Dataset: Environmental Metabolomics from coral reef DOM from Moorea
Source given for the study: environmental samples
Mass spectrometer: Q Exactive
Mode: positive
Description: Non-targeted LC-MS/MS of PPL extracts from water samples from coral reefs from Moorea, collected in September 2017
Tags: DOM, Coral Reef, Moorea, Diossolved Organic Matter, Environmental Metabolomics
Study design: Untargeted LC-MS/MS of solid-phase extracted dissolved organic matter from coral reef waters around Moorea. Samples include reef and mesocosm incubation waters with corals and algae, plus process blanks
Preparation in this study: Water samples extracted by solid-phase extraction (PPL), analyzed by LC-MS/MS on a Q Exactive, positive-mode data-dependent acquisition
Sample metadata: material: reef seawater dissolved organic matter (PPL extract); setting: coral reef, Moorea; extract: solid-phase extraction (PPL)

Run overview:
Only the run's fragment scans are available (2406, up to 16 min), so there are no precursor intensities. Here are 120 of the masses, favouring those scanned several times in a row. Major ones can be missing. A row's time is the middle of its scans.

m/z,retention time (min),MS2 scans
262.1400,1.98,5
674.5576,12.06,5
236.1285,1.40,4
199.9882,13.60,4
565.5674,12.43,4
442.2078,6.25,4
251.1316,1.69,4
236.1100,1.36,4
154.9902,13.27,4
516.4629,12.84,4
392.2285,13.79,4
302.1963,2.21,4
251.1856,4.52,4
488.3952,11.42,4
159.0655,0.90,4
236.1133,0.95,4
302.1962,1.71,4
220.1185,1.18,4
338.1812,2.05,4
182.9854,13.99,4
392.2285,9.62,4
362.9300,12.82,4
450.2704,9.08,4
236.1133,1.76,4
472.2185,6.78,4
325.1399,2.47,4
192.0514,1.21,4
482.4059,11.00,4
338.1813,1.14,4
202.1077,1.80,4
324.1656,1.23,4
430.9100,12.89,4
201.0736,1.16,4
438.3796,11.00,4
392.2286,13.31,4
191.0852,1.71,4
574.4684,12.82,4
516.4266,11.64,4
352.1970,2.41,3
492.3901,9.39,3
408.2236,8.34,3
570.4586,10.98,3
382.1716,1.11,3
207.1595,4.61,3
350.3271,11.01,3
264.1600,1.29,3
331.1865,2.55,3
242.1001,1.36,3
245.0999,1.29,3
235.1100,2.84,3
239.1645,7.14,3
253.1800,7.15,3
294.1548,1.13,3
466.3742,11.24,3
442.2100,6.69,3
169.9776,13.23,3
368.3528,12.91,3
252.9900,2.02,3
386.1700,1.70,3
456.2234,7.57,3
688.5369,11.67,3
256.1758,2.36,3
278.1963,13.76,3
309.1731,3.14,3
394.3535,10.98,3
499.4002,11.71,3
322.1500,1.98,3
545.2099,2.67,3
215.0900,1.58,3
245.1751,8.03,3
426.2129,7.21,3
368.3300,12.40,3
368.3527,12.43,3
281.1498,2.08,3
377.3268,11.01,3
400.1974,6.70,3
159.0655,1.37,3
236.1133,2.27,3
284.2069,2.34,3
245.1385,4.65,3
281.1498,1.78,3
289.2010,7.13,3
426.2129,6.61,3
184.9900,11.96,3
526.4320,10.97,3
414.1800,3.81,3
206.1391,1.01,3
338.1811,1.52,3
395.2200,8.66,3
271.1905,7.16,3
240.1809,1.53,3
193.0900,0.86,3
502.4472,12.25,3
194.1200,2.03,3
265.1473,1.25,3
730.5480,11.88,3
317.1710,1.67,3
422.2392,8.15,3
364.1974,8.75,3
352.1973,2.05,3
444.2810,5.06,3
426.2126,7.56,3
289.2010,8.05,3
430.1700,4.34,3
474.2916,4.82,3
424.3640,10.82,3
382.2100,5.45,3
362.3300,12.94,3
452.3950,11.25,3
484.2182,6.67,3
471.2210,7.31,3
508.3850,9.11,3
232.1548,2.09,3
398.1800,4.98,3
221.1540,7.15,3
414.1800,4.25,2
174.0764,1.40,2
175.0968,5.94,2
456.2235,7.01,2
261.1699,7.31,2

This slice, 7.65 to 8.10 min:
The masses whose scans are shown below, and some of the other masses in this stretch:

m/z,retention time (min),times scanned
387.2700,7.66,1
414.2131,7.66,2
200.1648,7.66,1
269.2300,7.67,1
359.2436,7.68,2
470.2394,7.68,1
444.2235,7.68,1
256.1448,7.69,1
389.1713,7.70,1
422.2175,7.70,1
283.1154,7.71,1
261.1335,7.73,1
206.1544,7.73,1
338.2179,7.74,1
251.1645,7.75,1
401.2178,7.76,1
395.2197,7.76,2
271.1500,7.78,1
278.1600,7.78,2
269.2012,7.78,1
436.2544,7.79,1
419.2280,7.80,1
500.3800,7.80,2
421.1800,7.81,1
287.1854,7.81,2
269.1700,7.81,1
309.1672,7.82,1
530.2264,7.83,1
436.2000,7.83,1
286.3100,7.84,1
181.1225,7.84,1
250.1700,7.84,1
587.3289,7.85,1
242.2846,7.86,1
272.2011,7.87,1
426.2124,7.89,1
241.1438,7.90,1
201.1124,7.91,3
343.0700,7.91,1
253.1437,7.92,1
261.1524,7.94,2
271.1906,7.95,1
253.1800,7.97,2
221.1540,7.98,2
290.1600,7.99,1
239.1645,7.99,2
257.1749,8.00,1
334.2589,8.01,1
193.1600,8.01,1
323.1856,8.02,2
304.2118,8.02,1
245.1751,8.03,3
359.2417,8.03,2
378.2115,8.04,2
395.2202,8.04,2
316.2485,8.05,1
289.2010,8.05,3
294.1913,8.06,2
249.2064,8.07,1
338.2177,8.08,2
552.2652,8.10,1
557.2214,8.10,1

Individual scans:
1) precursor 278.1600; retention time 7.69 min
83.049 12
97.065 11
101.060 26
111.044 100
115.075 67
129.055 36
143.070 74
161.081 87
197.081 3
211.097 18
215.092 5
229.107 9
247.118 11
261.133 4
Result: The ion is C12H24NO6+. Estimated probability 1.00.
Peak assignments:
- m/z 261.133 C12H21O6+ (NH3 lost)
- m/z 247.118 C11H19O6+ (CH5N lost)
- m/z 229.107 C11H17O5+
- m/z 215.092 C10H15O5+
- m/z 211.097 C11H15O4+
- m/z 161.081 C7H13O4+
- m/z 143.070 C7H11O3+
- m/z 129.055 C6H9O3+
- m/z 115.075 C6H11O2+
- m/z 111.044 C6H7O2+
- m/z 101.060 C5H9O2+
- m/z 97.065 C6H9O+
- m/z 83.049 C5H7O+

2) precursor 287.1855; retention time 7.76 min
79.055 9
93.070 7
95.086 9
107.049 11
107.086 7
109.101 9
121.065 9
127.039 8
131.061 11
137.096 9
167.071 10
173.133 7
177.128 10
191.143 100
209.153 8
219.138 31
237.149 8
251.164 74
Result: Ion C15H27O5+, likely [M+H]+ of C15H26O5; structure open. Estimated probability 0.97.
Peak assignments:
- m/z 251.164 C15H23O3+ (2 H2O lost)
- m/z 237.149 C14H21O3+
- m/z 219.138 C14H19O2+
- m/z 209.153 C13H21O2+ (C2H6O3 lost)
- m/z 191.143 C13H19O+
- m/z 177.128 C12H17O+
- m/z 173.133 C13H17+
- m/z 137.096 C9H13O+
- m/z 127.039 C6H7O3+
- m/z 121.065 C8H9O+
- m/z 109.101 C8H13+
- m/z 107.086 C8H11+
- m/z 107.049 C7H7O+
- m/z 95.086 C7H11+
- m/z 93.070 C7H9+
- m/z 79.055 C6H7+

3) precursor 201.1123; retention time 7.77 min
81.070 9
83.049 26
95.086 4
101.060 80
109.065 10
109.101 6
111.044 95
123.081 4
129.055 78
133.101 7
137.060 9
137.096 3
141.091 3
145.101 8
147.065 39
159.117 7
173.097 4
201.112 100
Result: The ion is C10H17O4+. May be an in-source fragment. Estimated probability 1.00.
Peak assignments:
- m/z 201.112 precursor
- m/z 147.065 C6H11O4+ (C4H6 lost)
- m/z 137.060 C8H9O2+
- m/z 129.055 C6H9O3+ (C4H8O lost)
- m/z 111.044 C6H7O2+ (C4H10O2 lost)
- m/z 109.101 C8H13+ (C2H4O4 lost)
- m/z 109.065 C7H9O+ (C3H8O3 lost)
- m/z 101.060 C5H9O2+
- m/z 95.086 C7H11+
- m/z 83.049 C5H7O+
- m/z 81.070 C6H9+

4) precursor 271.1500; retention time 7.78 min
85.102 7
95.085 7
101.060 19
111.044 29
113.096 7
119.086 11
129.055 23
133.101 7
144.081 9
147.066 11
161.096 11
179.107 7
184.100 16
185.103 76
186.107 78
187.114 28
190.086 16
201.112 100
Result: Fragments with one fitting formula: 133.101 C10H13+, 119.086 C9H11+, 113.096 C7H13O+, 101.060 C5H9O2+, 95.085 C7H11+. No confident formula. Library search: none.

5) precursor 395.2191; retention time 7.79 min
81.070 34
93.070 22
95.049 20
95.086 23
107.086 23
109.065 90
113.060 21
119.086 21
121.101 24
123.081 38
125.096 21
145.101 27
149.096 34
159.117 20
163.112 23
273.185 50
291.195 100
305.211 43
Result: Fragments with one fitting formula: 163.112 C11H15O+, 159.117 C12H15+, 149.096 C10H13O+, 145.101 C11H13+, 125.096 C8H13O+, 123.081 C8H11O+, 121.101 C9H13+, 119.086 C9H11+, 113.060 C6H9O2+, 109.065 C7H9O+, 107.086 C8H11+, 95.086 C7H11+, 95.049 C6H7O+, 93.070 C7H9+, 81.070 C6H9+. Formula candidates: C20H31N2O6+ 0.21. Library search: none.

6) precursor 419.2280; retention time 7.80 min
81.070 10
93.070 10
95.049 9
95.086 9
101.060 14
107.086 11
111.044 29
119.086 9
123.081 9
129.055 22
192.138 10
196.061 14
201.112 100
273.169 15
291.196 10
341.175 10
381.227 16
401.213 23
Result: Best ion formula, uncertain: C20H35O9+. Estimated probability 0.57.
Peak assignments:
- m/z 291.196 C18H27O3+
- m/z 201.112 C10H17O4+
- m/z 129.055 C6H9O3+
- m/z 123.081 C8H11O+
- m/z 119.086 C9H11+
- m/z 111.044 C6H7O2+
- m/z 107.086 C8H11+
- m/z 101.060 C5H9O2+
- m/z 95.086 C7H11+
- m/z 95.049 C6H7O+
- m/z 93.070 C7H9+
- m/z 81.070 C6H9+

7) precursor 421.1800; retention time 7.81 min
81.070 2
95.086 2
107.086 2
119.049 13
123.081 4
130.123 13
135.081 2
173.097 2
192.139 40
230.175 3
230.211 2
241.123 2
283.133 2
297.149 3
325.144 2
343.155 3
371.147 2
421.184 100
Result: Formula candidates: C21H29N2O5S+ 0.68; C24H26ClN4O+ 0.17. Top candidate: [M+H]+ of C21H28N2O5S. Assuming C21H29N2O5S+: assigned product ions: 343.155 C20H23O5+, 325.144 C20H21O4+, 230.175 C12H24NO3+, 192.139 C12H18NO+, 173.097 C12H13O+, 135.081 C9H11O+, 130.123 C7H16NO+, 123.081 C8H11O+, 119.049 C8H7O+, 107.086 C8H11+, 95.086 C7H11+, 81.070 C6H9+. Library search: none.

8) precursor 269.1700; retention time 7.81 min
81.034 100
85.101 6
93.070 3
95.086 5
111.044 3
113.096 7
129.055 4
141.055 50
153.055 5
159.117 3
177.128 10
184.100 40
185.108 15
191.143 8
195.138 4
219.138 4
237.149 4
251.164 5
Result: Fragments with one fitting formula: 113.096 C7H13O+, 85.101 C6H13+, 81.034 C5H5O+. No confident formula. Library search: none.

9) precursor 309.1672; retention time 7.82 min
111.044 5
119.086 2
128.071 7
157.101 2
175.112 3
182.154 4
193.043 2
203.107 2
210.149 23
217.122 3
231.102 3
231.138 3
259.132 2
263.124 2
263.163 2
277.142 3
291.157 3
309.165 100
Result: Appears at about the same time as scan 2, and together they fit one molecule, C15H26O5, as [M+H]+ there and [M+Na]+ here. Going by this scan only: Losses from the precursor: H2O to 291.157, CH4O to 277.142, C2H6O to 263.124. Fragments with one fitting formula: 157.101 C12H13+, 128.071 C6H10NO2+, 119.086 C9H11+, 111.044 C6H7O2+. No confident formula. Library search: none.

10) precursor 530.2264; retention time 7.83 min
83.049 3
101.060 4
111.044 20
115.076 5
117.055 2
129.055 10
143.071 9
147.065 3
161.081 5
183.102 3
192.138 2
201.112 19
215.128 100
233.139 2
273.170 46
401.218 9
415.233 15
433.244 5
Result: Best ion formula, uncertain: C21H40NO12S+. Estimated probability 0.58.
Peak assignments:
- m/z 433.244 C21H37O9+ (H3NO3S lost)
- m/z 401.218 C20H33O8+
- m/z 273.170 C14H25O5+
- m/z 215.128 C11H19O4+
- m/z 201.112 C10H17O4+
- m/z 161.081 C7H13O4+
- m/z 143.071 C7H11O3+
- m/z 129.055 C6H9O3+
- m/z 115.076 C6H11O2+
- m/z 111.044 C6H7O2+

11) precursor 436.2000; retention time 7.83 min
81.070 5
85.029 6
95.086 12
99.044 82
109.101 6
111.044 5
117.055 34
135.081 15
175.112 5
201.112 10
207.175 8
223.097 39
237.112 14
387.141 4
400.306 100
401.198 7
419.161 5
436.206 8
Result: Fragments with one fitting formula: 135.081 C9H11O+, 117.055 C5H9O3+, 109.101 C8H13+, 99.044 C5H7O2+, 95.086 C7H11+, 85.029 C4H5O2+, 81.070 C6H9+. No confident formula. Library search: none.

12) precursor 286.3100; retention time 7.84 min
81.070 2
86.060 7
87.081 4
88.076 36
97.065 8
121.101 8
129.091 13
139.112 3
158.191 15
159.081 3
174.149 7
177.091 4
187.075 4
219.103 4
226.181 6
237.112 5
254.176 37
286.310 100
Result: Fragments with one fitting formula: 158.191 C10H24N+, 88.076 C4H10NO+, 87.081 C5H11O+, 86.060 C4H8NO+, 81.070 C6H9+. No confident formula. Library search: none.

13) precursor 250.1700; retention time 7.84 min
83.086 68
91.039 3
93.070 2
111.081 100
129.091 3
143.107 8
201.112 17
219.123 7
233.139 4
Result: Fragments with one fitting formula: 83.086 C6H11+. No confident formula. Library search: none.

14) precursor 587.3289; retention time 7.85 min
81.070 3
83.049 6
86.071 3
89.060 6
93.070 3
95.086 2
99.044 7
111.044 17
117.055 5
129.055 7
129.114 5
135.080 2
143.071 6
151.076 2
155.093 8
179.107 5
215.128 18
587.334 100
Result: Fragments with one fitting formula: 155.093 C6H11N4O+, 151.076 C9H11O2+, 143.071 C7H11O3+, 135.080 C9H11O+, 129.114 C5H13N4+, 129.055 C6H9O3+, 117.055 C5H9O3+, 111.044 C6H7O2+, 99.044 C5H7O2+, 95.086 C7H11+, 93.070 C7H9+, 89.060 C4H9O2+, 86.071 C3H8N3+, 83.049 C5H7O+, 81.070 C6H9+. Possible markers: 89.060 (polyethylene glycol unit). No confident formula. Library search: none.

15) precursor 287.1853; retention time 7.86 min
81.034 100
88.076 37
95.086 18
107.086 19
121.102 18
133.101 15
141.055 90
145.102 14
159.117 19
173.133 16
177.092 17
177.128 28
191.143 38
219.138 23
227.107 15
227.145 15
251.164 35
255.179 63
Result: Ion C15H27O5+, likely [M+H]+ of C15H26O5; structure open. A better scan would help confirm this. Estimated probability 0.85.
Peak assignments:
- m/z 251.164 C15H23O3+ (2 H2O lost)
- m/z 219.138 C14H19O2+
- m/z 191.143 C13H19O+
- m/z 177.128 C12H17O+
- m/z 173.133 C13H17+
- m/z 159.117 C12H15+
- m/z 145.102 C11H13+
- m/z 141.055 C7H9O3+
- m/z 133.101 C10H13+
- m/z 121.102 C9H13+
- m/z 107.086 C8H11+
- m/z 95.086 C7H11+
- m/z 81.034 C5H5O+

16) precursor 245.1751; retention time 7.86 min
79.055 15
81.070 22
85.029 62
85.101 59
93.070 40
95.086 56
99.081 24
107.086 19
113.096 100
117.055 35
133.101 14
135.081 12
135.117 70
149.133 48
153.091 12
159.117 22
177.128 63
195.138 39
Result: Ion C13H25O4+, likely [M+H]+ of C13H24O4; structure open. Estimated probability 0.97.
Peak assignments:
- m/z 195.138 C12H19O2+
- m/z 177.128 C12H17O+
- m/z 159.117 C12H15+
- m/z 149.133 C11H17+
- m/z 135.117 C10H15+
- m/z 133.101 C10H13+
- m/z 117.055 C5H9O3+
- m/z 113.096 C7H13O+
- m/z 107.086 C8H11+
- m/z 99.081 C6H11O+
- m/z 95.086 C7H11+
- m/z 93.070 C7H9+
- m/z 85.101 C6H13+
- m/z 85.029 C4H5O2+
- m/z 81.070 C6H9+
- m/z 79.055 C6H7+

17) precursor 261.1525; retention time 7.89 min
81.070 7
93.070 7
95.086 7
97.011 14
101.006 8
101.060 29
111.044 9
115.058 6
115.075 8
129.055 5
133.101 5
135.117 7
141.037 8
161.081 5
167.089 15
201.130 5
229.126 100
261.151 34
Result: The ion is C13H25O3S+. Estimated probability 0.95.
Peak assignments:
- m/z 261.151 precursor
- m/z 229.126 C12H21O2S+ (CH4O lost)
- m/z 167.089 C10H15S+
- m/z 141.037 C7H9OS+
- m/z 135.117 C10H15+
- m/z 133.101 C10H13+
- m/z 129.055 C6H9O3+
- m/z 115.075 C6H11O2+
- m/z 115.058 C6H11S+
- m/z 111.044 C6H7O2+
- m/z 101.060 C5H9O2+
- m/z 101.006 C4H5OS+
- m/z 97.011 C5H5S+
- m/z 95.086 C7H11+
- m/z 93.070 C7H9+
- m/z 81.070 C6H9+

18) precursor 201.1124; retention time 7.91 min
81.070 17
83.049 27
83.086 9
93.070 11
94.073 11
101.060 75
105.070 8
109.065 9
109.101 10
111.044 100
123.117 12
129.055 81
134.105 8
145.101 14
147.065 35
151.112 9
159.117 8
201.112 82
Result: The ion is C10H17O4+. Estimated probability 1.00.
Peak assignments:
- m/z 201.112 precursor
- m/z 147.065 C6H11O4+ (C4H6 lost)
- m/z 129.055 C6H9O3+ (C4H8O lost)
- m/z 123.117 C9H15+ (CH2O4 lost)
- m/z 111.044 C6H7O2+ (C4H10O2 lost)
- m/z 109.101 C8H13+ (C2H4O4 lost)
- m/z 109.065 C7H9O+ (C3H8O3 lost)
- m/z 105.070 C8H9+
- m/z 101.060 C5H9O2+
- m/z 93.070 C7H9+
- m/z 83.086 C6H11+
- m/z 83.049 C5H7O+
- m/z 81.070 C6H9+

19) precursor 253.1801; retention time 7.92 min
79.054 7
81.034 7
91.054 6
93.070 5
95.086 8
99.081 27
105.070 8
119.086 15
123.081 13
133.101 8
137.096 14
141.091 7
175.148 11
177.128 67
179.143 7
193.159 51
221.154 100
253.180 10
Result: The ion is C15H25O3+. Estimated probability 1.00. Likely class: Fatty Acyls.
Peak assignments:
- m/z 253.180 precursor
- m/z 221.154 C14H21O2+ (CH4O lost)
- m/z 193.159 C13H21O+ (C2H4O2 lost)
- m/z 179.143 C12H19O+ (C3H6O2 lost)
- m/z 177.128 C12H17O+ (C3H8O2 lost)
- m/z 175.148 C13H19+ (C2H6O3 lost)
- m/z 141.091 C8H13O2+
- m/z 137.096 C9H13O+
- m/z 133.101 C10H13+
- m/z 123.081 C8H11O+
- m/z 119.086 C9H11+
- m/z 105.070 C8H9+
- m/z 99.081 C6H11O+
- m/z 95.086 C7H11+
- m/z 93.070 C7H9+
- m/z 91.054 C7H7+
- m/z 81.034 C5H5O+
- m/z 79.054 C6H7+

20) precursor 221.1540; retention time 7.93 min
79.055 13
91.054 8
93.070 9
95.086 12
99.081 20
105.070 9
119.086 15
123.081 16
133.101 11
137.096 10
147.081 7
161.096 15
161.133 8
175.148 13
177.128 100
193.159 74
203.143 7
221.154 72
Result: The ion is C14H21O2+. Estimated probability 1.00.
Peak assignments:
- m/z 221.154 precursor
- m/z 203.143 C14H19O+ (H2O lost)
- m/z 193.159 C13H21O+ (CO lost)
- m/z 177.128 C12H17O+ (C2H4O lost)
- m/z 175.148 C13H19+ (CH2O2 lost)
- m/z 161.133 C12H17+ (C2H4O2 lost)
- m/z 161.096 C11H13O+ (C3H8O lost)
- m/z 147.081 C10H11O+ (C4H10O lost)
- m/z 137.096 C9H13O+ (C5H8O lost)
- m/z 133.101 C10H13+ (C4H8O2 lost)
- m/z 123.081 C8H11O+ (C6H10O lost)
- m/z 119.086 C9H11+
- m/z 105.070 C8H9+
- m/z 99.081 C6H11O+
- m/z 95.086 C7H11+
- m/z 93.070 C7H9+
- m/z 91.054 C7H7+
- m/z 79.055 C6H7+

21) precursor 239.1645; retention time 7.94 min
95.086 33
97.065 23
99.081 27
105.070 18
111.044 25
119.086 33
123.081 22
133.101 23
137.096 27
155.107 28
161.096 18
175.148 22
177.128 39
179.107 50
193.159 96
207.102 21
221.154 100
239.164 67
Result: The ion is C14H23O3+. Estimated probability 1.00.
Peak assignments:
- m/z 239.164 precursor
- m/z 221.154 C14H21O2+ (H2O lost)
- m/z 193.159 C13H21O+ (CH2O2 lost)
- m/z 179.107 C11H15O2+ (C3H8O lost)
- m/z 177.128 C12H17O+ (C2H6O2 lost)
- m/z 175.148 C13H19+ (CH2O2 + H2O lost)
- m/z 161.096 C11H13O+
- m/z 155.107 C9H15O2+ (C5H8O lost)
- m/z 137.096 C9H13O+
- m/z 133.101 C10H13+
- m/z 123.081 C8H11O+
- m/z 119.086 C9H11+
- m/z 111.044 C6H7O2+
- m/z 105.070 C8H9+
- m/z 99.081 C6H11O+
- m/z 97.065 C6H9O+
- m/z 95.086 C7H11+

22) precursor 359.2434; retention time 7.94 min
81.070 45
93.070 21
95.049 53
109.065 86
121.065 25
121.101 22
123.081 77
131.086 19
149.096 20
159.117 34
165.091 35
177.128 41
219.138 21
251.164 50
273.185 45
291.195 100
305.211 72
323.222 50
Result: Ion C19H35O6+, likely [M+H]+ of C19H34O6; structure open. Estimated probability 0.96.
Peak assignments:
- m/z 323.222 C19H31O4+ (2 H2O lost)
- m/z 305.211 C19H29O3+ (3 H2O lost)
- m/z 291.195 C18H27O3+
- m/z 273.185 C18H25O2+
- m/z 177.128 C12H17O+
- m/z 165.091 C10H13O2+
- m/z 159.117 C12H15+
- m/z 149.096 C10H13O+
- m/z 131.086 C10H11+
- m/z 123.081 C8H11O+
- m/z 121.101 C9H13+
- m/z 121.065 C8H9O+
- m/z 109.065 C7H9O+
- m/z 95.049 C6H7O+
- m/z 93.070 C7H9+
- m/z 81.070 C6H9+

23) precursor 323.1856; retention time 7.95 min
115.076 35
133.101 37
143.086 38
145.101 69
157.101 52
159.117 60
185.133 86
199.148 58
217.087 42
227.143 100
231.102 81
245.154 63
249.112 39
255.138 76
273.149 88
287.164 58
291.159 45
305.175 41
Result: The ion is C18H27O5+. Estimated probability 1.00.
Peak assignments:
- m/z 305.175 C18H25O4+ (H2O lost)
- m/z 291.159 C17H23O4+ (CH4O lost)
- m/z 287.164 C18H23O3+ (2 H2O lost)
- m/z 273.149 C17H21O3+
- m/z 255.138 C17H19O2+
- m/z 249.112 C14H17O4+ (C4H10O lost)
- m/z 245.154 C16H21O2+ (C2H6O3 lost)
- m/z 227.143 C16H19O+
- m/z 199.148 C15H19+
- m/z 185.133 C14H17+
- m/z 159.117 C12H15+
- m/z 157.101 C12H13+
- m/z 145.101 C11H13+
- m/z 143.086 C11H11+
- m/z 133.101 C10H13+
- m/z 115.076 C6H11O2+

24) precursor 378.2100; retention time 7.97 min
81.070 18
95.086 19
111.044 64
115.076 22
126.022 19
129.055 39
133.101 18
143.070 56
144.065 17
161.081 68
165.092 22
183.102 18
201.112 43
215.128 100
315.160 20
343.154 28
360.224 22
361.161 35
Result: Fragments with one fitting formula: 165.092 C10H13O2+, 161.081 C7H13O4+, 144.065 C6H10NO3+, 143.070 C7H11O3+, 133.101 C10H13+, 129.055 C6H9O3+, 115.076 C6H11O2+, 111.044 C6H7O2+, 95.086 C7H11+, 81.070 C6H9+. No confident formula. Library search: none.

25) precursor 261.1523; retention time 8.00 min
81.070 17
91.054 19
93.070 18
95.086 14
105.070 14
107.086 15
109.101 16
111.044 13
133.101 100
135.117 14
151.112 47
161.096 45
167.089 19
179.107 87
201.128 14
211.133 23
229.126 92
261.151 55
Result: Best ion formula, uncertain: C13H25O3S+. Estimated probability 0.55.
Peak assignments:
- m/z 261.151 precursor
- m/z 229.126 C12H21O2S+ (CH4O lost)
- m/z 211.133 C12H19O3+
- m/z 179.107 C11H15O2+
- m/z 167.089 C10H15S+
- m/z 161.096 C11H13O+
- m/z 151.112 C10H15O+
- m/z 135.117 C10H15+
- m/z 133.101 C10H13+
- m/z 111.044 C6H7O2+
- m/z 109.101 C8H13+
- m/z 107.086 C8H11+
- m/z 105.070 C8H9+
- m/z 95.086 C7H11+
- m/z 93.070 C7H9+
- m/z 91.054 C7H7+
- m/z 81.070 C6H9+

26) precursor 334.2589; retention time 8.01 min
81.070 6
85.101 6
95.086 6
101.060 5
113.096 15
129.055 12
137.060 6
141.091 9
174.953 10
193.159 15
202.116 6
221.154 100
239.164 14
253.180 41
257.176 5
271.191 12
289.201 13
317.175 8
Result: Ion C17H36NO5+, likely [M+NH4]+ of C17H32O5; structure open. Estimated probability 0.90.
Peak assignments:
- m/z 289.201 C15H29O5+ (C2H7N lost)
- m/z 271.191 C15H27O4+
- m/z 257.176 C14H25O4+
- m/z 253.180 C15H25O3+
- m/z 239.164 C14H23O3+
- m/z 221.154 C14H21O2+
- m/z 141.091 C8H13O2+
- m/z 137.060 C8H9O2+
- m/z 129.055 C6H9O3+
- m/z 113.096 C7H13O+
- m/z 101.060 C5H9O2+
- m/z 95.086 C7H11+
- m/z 85.101 C6H13+
- m/z 81.070 C6H9+

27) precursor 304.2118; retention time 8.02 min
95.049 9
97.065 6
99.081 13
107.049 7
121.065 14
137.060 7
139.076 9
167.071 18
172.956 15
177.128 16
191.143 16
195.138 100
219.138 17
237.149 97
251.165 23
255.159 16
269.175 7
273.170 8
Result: Ion C15H30NO5+, likely [M+NH4]+ of C15H26O5; structure open. Estimated probability 0.91.
Peak assignments:
- m/z 273.170 C14H25O5+ (CH5N lost)
- m/z 269.175 C15H25O4+ (H2O + NH3 lost)
- m/z 255.159 C14H23O4+
- m/z 251.165 C15H23O3+ (2 H2O + NH3 lost)
- m/z 237.149 C14H21O3+
- m/z 219.138 C14H19O2+
- m/z 195.138 C12H19O2+
- m/z 191.143 C13H19O+
- m/z 177.128 C12H17O+
- m/z 167.071 C9H11O3+
- m/z 139.076 C8H11O2+
- m/z 137.060 C8H9O2+
- m/z 121.065 C8H9O+
- m/z 107.049 C7H7O+
- m/z 99.081 C6H11O+
- m/z 97.065 C6H9O+
- m/z 95.049 C6H7O+

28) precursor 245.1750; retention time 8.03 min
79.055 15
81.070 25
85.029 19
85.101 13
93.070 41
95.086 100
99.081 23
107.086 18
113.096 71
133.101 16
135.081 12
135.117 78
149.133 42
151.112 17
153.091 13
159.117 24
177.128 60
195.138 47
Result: Ion C13H25O4+, likely [M+H]+ of C13H24O4; structure open. Estimated probability 0.97.
Peak assignments:
- m/z 195.138 C12H19O2+
- m/z 177.128 C12H17O+
- m/z 159.117 C12H15+
- m/z 151.112 C10H15O+
- m/z 149.133 C11H17+
- m/z 135.117 C10H15+
- m/z 133.101 C10H13+
- m/z 113.096 C7H13O+
- m/z 107.086 C8H11+
- m/z 99.081 C6H11O+
- m/z 95.086 C7H11+
- m/z 93.070 C7H9+
- m/z 85.101 C6H13+
- m/z 85.029 C4H5O2+
- m/z 81.070 C6H9+
- m/z 79.055 C6H7+

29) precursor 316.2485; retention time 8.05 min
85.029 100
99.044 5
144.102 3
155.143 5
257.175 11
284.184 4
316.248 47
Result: Lipid: CAR 10:0 (C17H33NO4, [M+H]+).
Peak assignments:
- m/z 316.248 precursor
- m/z 257.175 C14H25O4+ (C3H9N lost)
- m/z 155.143 C10H19O+
- m/z 99.044 C5H7O2+
- m/z 85.029 C4H5O2+

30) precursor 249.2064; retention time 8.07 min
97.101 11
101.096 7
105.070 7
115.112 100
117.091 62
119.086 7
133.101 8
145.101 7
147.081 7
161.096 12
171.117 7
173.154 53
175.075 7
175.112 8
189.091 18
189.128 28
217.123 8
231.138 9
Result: Ion C13H29O4+, likely [M+H]+ of C13H28O4; structure open. Estimated probability 0.99.
Peak assignments:
- m/z 173.154 C10H21O2+ (C3H8O2 lost)
- m/z 133.101 C10H13+
- m/z 119.086 C9H11+
- m/z 117.091 C6H13O2+
- m/z 115.112 C7H15O+
- m/z 105.070 C8H9+
- m/z 101.096 C6H13O+
- m/z 97.101 C7H13+

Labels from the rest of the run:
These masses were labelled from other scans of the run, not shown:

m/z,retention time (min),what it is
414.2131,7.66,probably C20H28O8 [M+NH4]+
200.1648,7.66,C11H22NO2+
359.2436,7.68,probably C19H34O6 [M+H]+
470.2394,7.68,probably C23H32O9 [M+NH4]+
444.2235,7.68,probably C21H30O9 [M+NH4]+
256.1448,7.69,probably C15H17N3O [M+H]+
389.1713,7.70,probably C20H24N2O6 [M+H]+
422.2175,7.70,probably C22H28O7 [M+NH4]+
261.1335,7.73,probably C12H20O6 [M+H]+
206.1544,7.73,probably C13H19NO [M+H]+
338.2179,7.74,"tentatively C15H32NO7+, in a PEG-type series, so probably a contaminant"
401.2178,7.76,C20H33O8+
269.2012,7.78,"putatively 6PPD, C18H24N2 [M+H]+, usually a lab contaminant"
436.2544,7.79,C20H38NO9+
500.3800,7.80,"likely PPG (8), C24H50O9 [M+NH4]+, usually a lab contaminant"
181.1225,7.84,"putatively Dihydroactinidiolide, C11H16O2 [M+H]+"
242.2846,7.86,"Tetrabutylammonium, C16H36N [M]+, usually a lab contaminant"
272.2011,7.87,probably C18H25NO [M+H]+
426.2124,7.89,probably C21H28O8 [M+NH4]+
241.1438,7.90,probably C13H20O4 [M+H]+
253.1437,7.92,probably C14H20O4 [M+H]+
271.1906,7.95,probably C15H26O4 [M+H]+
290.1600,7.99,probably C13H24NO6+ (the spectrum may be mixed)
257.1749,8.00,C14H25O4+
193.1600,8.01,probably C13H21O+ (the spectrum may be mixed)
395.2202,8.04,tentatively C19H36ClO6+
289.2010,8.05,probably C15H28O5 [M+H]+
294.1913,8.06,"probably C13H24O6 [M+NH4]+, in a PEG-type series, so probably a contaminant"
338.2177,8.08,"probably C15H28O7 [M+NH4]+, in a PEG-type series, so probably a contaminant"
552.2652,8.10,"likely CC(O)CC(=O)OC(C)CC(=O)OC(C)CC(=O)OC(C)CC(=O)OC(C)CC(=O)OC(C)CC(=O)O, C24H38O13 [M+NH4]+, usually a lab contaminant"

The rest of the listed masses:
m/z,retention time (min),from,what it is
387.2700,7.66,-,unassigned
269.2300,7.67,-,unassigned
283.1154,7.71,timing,probably [M+Na]+ of the molecule that gives 261.1335 (C12H20O6)
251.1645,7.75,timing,probably [M+H-2H2O]+ of the molecule that gives 287.1854 (C15H26O5)
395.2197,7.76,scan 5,unassigned
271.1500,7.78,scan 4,unassigned
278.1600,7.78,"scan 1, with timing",probably [M+NH4]+ of the molecule that gives 261.1335 (C12H20O6)
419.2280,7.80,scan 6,tentatively C20H35O9+
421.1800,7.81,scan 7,unassigned
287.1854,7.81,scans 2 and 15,probably C15H26O5 [M+H]+
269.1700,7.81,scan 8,unassigned
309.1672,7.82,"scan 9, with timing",probably [M+Na]+ of the molecule that gives 287.1854 (C15H26O5)
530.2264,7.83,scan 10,tentatively C21H40NO12S+
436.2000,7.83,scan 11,unassigned
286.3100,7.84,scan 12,unassigned
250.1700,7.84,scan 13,unassigned
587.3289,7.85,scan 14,unassigned
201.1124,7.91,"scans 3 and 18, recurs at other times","C10H17O4+ (perhaps background, or a peak's tail)"
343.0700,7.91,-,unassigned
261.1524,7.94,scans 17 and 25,C13H25O3S+
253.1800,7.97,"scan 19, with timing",probably [M+H-H2O]+ of the molecule that gives 271.1906 (C15H26O4)
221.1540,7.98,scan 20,C14H21O2+
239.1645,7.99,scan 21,C14H23O3+
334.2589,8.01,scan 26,probably C17H32O5 [M+NH4]+
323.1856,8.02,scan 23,C18H27O5+
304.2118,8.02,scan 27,probably C15H26O5 [M+NH4]+
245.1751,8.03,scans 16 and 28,probably C13H24O4 [M+H]+
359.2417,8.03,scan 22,probably C19H34O6 [M+H]+
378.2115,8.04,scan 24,unassigned
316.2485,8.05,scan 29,"CAR 10:0, C17H33NO4 [M+H]+"
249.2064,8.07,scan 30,probably C13H28O4 [M+H]+
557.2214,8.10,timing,"probably [M+Na]+ of the molecule that gives 552.2652 (C24H38O13), usually a lab contaminant"

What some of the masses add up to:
- At 7.73 min, 3 masses probably come from one molecule, C12H20O6: 261.1335 [M+H]+, 283.1154 [M+Na]+ and 278.1600 [M+NH4]+.
- At 7.81 min, 3 masses probably come from one molecule, C15H26O5: 287.1854 [M+H]+, 309.1672 [M+Na]+ and 251.1645 [M+H-2H2O]+.
- At 7.95 min, 2 masses probably come from one molecule, C15H26O4: 271.1906 [M+H]+ and 253.1800 [M+H-H2O]+.
- At 8.10 min, 2 masses probably come from one molecule, likely CC(O)CC(=O)OC(C)CC(=O)OC(C)CC(=O)OC(C)CC(=O)OC(C)CC(=O)OC(C)CC(=O)O (C24H38O13), usually a lab contaminant: 552.2652 [M+NH4]+ and 557.2214 [M+Na]+.